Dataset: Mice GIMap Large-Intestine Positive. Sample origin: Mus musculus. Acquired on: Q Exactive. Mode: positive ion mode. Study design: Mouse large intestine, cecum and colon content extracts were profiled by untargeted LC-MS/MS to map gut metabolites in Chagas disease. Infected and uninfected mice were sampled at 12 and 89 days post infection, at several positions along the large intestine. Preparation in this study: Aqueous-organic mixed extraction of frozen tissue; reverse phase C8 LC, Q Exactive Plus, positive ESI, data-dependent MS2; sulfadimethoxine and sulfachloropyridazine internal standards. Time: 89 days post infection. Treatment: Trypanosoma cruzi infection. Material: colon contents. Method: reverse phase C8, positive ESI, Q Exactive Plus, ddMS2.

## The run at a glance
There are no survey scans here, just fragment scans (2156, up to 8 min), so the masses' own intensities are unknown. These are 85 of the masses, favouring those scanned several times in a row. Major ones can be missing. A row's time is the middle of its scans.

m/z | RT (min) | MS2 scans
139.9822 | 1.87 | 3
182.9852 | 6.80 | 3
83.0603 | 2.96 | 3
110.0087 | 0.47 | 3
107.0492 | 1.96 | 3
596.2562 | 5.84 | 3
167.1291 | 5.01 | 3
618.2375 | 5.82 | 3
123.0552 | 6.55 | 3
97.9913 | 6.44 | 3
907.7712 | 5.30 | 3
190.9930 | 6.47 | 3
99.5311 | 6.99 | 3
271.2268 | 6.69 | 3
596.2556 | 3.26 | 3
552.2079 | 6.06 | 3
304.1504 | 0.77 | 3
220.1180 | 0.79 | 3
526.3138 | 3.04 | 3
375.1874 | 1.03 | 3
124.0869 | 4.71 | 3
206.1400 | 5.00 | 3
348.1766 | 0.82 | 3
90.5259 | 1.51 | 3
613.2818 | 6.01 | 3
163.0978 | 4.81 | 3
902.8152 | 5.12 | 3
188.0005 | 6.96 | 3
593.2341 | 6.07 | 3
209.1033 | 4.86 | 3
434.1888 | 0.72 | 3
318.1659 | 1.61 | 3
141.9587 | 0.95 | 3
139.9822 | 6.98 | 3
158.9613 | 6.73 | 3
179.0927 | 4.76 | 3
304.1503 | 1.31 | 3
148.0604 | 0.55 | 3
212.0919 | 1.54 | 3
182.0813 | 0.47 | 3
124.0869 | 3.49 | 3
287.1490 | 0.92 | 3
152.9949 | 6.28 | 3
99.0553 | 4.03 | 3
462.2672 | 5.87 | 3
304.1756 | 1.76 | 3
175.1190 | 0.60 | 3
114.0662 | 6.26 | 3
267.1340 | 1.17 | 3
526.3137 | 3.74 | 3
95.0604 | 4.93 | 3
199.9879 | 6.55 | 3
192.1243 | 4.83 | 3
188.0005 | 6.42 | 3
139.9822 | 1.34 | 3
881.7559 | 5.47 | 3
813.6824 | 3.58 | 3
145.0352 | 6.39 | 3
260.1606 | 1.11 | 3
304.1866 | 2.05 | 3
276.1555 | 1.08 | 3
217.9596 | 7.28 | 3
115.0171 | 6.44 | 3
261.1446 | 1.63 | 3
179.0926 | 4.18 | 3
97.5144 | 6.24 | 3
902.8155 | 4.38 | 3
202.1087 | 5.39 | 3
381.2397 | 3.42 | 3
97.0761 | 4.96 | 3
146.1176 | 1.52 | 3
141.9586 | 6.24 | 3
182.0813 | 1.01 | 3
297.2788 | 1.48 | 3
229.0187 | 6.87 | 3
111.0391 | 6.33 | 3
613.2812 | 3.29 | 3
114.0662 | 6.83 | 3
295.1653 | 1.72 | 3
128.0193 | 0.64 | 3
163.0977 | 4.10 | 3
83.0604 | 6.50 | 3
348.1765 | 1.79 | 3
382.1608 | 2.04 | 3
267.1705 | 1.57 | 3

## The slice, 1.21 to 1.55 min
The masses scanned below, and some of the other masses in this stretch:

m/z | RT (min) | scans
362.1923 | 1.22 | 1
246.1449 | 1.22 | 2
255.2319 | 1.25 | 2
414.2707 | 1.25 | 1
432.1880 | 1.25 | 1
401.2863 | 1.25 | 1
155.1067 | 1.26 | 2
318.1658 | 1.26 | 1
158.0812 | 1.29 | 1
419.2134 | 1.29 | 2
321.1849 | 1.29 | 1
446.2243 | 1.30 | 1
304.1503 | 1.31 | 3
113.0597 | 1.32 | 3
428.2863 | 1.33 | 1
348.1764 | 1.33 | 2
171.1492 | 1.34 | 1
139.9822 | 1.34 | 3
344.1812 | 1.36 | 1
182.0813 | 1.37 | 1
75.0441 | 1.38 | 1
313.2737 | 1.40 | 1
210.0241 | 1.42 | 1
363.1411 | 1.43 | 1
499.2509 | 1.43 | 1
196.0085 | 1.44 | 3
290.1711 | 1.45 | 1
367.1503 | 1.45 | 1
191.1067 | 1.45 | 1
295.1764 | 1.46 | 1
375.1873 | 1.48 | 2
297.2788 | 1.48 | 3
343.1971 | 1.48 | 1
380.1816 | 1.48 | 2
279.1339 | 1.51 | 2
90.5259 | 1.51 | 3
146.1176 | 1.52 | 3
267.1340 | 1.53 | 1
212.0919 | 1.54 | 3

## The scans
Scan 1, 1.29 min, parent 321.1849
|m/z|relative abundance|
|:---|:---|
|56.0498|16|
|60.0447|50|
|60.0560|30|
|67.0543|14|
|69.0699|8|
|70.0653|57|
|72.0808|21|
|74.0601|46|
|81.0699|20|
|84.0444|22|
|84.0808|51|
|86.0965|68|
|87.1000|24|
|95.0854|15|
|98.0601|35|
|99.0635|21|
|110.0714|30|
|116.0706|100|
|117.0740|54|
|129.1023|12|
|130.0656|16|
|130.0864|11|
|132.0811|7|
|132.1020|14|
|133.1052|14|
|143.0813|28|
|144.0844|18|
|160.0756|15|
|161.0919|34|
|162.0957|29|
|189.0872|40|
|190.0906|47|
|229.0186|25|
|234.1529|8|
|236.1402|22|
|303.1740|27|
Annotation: Precursor loses H2O to 303.1740. Ion C13H26N3O6+, likely [M+H]+ of C13H25N3O6; structure open. The selected precursor is its M+1 isotope peak.

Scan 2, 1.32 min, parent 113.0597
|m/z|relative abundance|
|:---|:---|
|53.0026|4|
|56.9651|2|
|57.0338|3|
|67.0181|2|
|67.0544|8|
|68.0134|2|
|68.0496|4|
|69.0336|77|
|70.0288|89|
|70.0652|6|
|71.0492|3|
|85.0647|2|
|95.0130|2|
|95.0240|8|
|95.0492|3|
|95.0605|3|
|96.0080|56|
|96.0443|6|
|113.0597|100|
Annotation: Best ion formula, uncertain: C6H9O2+. May be an in-source fragment.

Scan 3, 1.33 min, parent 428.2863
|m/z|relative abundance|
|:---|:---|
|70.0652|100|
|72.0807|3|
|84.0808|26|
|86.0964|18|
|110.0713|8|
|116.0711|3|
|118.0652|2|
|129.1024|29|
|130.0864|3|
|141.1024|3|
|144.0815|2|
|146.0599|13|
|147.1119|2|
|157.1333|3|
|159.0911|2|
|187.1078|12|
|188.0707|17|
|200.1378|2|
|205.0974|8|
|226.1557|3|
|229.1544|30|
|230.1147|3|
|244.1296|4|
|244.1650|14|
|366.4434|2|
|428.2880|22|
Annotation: Ion C20H38N5O5+, likely [M+H]+ of C20H37N5O5; structure open.

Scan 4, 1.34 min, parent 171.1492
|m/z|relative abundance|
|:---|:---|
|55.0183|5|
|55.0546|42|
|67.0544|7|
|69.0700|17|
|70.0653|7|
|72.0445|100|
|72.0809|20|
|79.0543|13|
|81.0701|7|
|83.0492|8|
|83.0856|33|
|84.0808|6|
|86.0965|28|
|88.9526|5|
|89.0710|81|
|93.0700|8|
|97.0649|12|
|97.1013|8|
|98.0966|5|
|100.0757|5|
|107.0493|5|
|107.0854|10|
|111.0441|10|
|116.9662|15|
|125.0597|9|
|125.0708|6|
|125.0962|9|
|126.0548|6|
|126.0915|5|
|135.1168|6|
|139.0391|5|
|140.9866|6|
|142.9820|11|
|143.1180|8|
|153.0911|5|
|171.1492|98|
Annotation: Ion C9H19N2O+, likely [M+H]+ of C9H18N2O; structure open.
Chance of each structure for C9H18N2O [M+H]+: 3-Cyclohexyl-1,1-dimethylurea, CN(C)C(=O)NC1CCCCC1: 0.22; other: 0.78

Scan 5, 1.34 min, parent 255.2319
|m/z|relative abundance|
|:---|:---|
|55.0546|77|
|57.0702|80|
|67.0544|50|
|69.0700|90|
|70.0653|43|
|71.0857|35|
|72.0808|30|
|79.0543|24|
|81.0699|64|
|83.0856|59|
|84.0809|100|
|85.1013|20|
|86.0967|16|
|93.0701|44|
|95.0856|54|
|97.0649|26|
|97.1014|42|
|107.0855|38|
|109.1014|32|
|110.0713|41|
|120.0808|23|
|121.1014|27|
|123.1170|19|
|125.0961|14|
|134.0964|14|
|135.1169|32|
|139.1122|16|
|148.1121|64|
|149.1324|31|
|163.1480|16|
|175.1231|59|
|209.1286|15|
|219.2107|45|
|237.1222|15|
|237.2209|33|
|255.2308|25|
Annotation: Precursor loses H2O to 237.2209, 2 H2O to 219.2107. Low-mass fragments fit 83.0856 C6H11+, 81.0699 C6H9+, 69.0700 C5H9+, 57.0702 C4H9+, 55.0546 C4H7+.

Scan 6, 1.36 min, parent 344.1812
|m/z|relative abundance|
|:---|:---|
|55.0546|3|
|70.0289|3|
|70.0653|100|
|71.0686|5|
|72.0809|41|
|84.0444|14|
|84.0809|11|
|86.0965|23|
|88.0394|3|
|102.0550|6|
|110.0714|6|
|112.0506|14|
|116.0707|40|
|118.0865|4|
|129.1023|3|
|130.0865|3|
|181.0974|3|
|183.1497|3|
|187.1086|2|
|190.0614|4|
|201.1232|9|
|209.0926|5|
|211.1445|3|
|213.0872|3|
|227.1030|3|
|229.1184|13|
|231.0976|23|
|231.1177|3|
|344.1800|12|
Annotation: Tentatively Glu-Val-Pro, CC(C)C(NC(=O)C(N)CCC(=O)O)C(=O)N1CCCC1C(=O)O or a related isomer (C15H25N3O6, [M+H]+). Class: Carboxylic acids and derivatives.

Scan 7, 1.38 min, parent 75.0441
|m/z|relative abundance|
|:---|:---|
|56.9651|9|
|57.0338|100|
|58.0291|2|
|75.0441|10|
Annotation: Precursor loses H2O to 57.0338. Ion C3H7O2+, likely [M+H]+ of C3H6O2; structure open.
Chance of each structure: propionate, CCC(=O)O as [M+H]+: 0.21; Reuterin, O=CCCO as [M+H]+: 0.13; Hydroxyacetone, CC(=O)CO as [M+H]+: 0.11; Glycerol, OCC(O)CO as [M+H-H2O]+: 0.05; other: 0.50

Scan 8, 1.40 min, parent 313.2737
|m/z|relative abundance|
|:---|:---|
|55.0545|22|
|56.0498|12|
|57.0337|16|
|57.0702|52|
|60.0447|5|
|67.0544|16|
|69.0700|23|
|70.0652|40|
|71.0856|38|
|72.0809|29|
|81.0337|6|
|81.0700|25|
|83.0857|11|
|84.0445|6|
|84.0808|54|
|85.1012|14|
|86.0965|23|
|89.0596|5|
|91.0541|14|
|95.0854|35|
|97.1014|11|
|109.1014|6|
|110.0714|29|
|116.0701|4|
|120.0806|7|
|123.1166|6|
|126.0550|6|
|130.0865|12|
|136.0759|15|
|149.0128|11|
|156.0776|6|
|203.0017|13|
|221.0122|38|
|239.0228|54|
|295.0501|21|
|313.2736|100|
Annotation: Low-mass fragments fit 95.0854 C7H11+, 84.0808 C5H10N+, 71.0856 C5H11+, 70.0652 C4H8N+, 57.0702 C4H9+.

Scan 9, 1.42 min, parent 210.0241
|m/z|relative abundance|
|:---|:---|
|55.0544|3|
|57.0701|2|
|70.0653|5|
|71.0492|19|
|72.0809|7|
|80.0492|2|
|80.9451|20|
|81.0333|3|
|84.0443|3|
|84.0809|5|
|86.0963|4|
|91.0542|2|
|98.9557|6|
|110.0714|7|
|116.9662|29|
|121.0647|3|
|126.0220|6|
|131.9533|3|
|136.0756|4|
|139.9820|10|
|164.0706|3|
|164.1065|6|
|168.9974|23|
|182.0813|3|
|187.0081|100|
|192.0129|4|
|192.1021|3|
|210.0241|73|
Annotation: No confident match or formula.

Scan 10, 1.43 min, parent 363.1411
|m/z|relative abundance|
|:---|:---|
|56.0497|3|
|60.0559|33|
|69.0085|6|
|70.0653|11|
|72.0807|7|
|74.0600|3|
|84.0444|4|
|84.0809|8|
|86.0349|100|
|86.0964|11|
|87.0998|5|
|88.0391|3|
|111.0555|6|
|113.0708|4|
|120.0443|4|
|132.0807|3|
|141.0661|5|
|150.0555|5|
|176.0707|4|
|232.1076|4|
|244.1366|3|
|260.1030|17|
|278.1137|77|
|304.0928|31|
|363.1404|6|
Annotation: Low-mass fragments fit 111.0555 C5H7N2O+, 86.0964 C5H12N+, 84.0809 C5H10N+, 72.0807 C4H10N+, 70.0653 C4H8N+. Tentative formulas, best first: C15H19N6O5+ 0.51. If right, neutral C15H18N6O5, [M+H]+.

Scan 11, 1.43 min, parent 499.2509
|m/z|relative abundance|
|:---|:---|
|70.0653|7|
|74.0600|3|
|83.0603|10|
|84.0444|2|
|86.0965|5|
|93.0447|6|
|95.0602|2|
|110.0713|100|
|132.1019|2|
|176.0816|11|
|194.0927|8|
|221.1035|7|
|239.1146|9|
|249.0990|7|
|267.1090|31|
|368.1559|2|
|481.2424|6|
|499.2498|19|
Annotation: Ion C21H35N6O8+, likely [M+H]+ of C21H34N6O8; structure open. Class: Polypeptides.
Chance of each structure for C21H34N6O8 [M+H]+: CC(C)CC(NC(=O)C(NC(=O)C(CCC(=O)O)NC(=O)C(N)Cc1cnc[nH]1)C(C)O)C(=O)O (in silico): 0.07; CCC(C)C(NC(=O)C(NC(=O)C(CCC(=O)O)NC(=O)C(N)Cc1cnc[nH]1)C(C)O)C(=O)O (in silico): 0.07; other: 0.86

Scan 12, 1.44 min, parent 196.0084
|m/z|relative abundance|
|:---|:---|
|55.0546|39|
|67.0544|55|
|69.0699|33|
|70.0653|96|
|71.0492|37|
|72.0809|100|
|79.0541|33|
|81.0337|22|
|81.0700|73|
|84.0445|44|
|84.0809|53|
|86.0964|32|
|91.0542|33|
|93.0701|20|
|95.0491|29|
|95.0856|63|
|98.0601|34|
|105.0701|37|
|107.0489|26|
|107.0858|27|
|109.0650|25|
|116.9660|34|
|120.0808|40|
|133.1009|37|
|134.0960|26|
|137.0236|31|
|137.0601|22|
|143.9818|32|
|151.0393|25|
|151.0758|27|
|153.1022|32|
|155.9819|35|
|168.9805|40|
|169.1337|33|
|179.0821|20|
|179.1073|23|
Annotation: Likely inorganic or metal-containing ion. A better scan would help confirm this.

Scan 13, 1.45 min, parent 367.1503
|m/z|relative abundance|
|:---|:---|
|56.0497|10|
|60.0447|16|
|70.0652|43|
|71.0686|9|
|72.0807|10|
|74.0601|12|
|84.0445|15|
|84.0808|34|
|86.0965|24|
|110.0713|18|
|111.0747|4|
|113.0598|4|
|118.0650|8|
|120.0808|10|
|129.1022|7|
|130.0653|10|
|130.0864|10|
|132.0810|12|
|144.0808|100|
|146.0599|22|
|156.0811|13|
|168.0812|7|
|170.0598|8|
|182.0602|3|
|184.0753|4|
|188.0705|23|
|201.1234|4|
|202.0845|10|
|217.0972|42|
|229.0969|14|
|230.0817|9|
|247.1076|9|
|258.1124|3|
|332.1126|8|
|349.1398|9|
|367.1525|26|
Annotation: Ion C17H23N2O7+, likely [M+H]+ of C17H22N2O7; structure open.
Chance of each structure for C17H22N2O7 [M+H]+: Tryptophan 2-C-mannoside, NC(Cc1c(C2OC(CO)C(O)C(O)C2O)[nH]c2ccccc12)C(=O)O: 0.14; O=C(O)C1Cc2c([nH]c3ccccc23)C(C(O)C(O)C(O)C(O)CO)N1: 0.08; 1-beta-D-Glucopyranosyl-L-tryptophan, NC(Cc1cn(C2OC(CO)C(O)C(O)C2O)c2ccccc12)C(=O)O: 0.03; other: 0.75

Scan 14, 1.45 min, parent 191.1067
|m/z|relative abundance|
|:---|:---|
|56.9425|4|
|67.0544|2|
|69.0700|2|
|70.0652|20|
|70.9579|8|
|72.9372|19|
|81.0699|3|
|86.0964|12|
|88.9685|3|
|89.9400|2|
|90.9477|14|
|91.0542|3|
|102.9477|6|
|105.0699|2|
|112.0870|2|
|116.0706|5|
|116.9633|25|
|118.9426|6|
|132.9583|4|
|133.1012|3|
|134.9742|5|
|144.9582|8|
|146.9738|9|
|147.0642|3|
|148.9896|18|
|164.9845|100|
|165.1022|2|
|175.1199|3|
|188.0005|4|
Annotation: Low-mass fragments fit 86.0964 C5H12N+, 70.0652 C4H8N+.

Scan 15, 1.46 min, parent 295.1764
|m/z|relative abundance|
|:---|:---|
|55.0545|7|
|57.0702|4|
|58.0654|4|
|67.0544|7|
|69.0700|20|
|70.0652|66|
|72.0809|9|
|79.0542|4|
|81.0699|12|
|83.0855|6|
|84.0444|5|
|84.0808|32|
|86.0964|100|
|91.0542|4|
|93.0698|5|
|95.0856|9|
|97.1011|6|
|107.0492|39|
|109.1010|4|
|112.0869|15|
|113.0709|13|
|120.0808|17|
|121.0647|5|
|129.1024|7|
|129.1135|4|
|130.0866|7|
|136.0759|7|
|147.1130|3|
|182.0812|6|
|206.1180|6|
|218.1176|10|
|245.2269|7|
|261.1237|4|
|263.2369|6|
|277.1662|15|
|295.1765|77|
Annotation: Best ion formula, uncertain: C14H23N4O3+.

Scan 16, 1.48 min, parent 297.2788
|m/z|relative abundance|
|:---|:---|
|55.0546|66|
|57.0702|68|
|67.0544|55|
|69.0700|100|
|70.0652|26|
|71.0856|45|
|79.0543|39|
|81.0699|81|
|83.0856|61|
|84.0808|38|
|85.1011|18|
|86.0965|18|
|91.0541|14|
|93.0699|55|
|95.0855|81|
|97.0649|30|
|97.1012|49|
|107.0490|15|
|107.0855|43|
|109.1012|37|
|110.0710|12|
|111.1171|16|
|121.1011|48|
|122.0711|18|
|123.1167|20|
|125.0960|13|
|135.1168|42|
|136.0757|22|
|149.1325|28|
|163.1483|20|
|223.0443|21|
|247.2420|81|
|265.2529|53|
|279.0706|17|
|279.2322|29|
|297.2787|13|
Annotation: Precursor loses CH4O to 265.2529. Low-mass fragments fit 95.0855 C7H11+, 81.0699 C6H9+, 69.0700 C5H9+, 57.0702 C4H9+, 55.0546 C4H7+.

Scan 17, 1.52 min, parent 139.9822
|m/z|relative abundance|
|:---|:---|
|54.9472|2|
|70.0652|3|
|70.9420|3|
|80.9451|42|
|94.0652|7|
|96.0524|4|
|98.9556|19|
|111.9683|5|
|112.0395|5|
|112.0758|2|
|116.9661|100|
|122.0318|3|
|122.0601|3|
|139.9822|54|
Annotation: Likely inorganic or metal-containing ion.

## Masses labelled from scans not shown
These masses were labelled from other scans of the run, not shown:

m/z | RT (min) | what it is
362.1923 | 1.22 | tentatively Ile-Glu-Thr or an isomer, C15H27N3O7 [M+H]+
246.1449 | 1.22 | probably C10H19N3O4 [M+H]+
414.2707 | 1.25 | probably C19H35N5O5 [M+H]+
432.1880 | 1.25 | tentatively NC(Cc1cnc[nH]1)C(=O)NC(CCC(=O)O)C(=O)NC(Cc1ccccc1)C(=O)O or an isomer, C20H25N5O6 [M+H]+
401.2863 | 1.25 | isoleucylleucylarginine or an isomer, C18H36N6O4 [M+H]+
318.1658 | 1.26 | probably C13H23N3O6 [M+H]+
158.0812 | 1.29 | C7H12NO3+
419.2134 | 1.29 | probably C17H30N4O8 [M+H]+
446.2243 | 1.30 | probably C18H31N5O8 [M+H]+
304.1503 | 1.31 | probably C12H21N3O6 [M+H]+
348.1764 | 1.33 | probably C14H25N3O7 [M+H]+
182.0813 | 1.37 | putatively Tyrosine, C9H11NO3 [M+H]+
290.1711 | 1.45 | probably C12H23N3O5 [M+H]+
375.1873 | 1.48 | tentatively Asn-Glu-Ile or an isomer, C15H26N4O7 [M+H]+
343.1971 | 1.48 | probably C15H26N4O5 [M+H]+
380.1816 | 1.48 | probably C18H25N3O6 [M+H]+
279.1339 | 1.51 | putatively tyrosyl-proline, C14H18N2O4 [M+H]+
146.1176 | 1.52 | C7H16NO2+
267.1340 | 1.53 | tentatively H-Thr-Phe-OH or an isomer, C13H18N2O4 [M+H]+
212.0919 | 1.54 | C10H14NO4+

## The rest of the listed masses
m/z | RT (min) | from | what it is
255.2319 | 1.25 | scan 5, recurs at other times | unlabelled (perhaps background, or a peak's tail)
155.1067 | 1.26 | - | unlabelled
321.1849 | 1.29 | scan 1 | perhaps an isotope peak of C13H26N3O6+
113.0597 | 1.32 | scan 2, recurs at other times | tentatively C6H9O2+ (perhaps background, or a peak's tail)
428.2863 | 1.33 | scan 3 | probably C20H37N5O5 [M+H]+
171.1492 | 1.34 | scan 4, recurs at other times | probably C9H18N2O [M+H]+ (perhaps background, or a peak's tail)
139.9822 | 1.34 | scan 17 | probably an inorganic or metal-containing ion
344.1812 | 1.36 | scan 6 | tentatively Glu-Val-Pro or an isomer, C15H25N3O6 [M+H]+
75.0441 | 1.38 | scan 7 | probably C3H6O2 [M+H]+
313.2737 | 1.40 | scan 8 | unlabelled
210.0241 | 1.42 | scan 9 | unlabelled
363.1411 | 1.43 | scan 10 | unlabelled
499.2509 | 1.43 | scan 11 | probably C21H34N6O8 [M+H]+
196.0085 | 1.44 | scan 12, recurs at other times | probably an inorganic or metal-containing ion (perhaps background, or a peak's tail)
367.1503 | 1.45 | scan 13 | probably C17H22N2O7 [M+H]+
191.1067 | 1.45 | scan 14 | unlabelled
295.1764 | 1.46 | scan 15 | tentatively C14H23N4O3+
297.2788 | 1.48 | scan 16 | unlabelled
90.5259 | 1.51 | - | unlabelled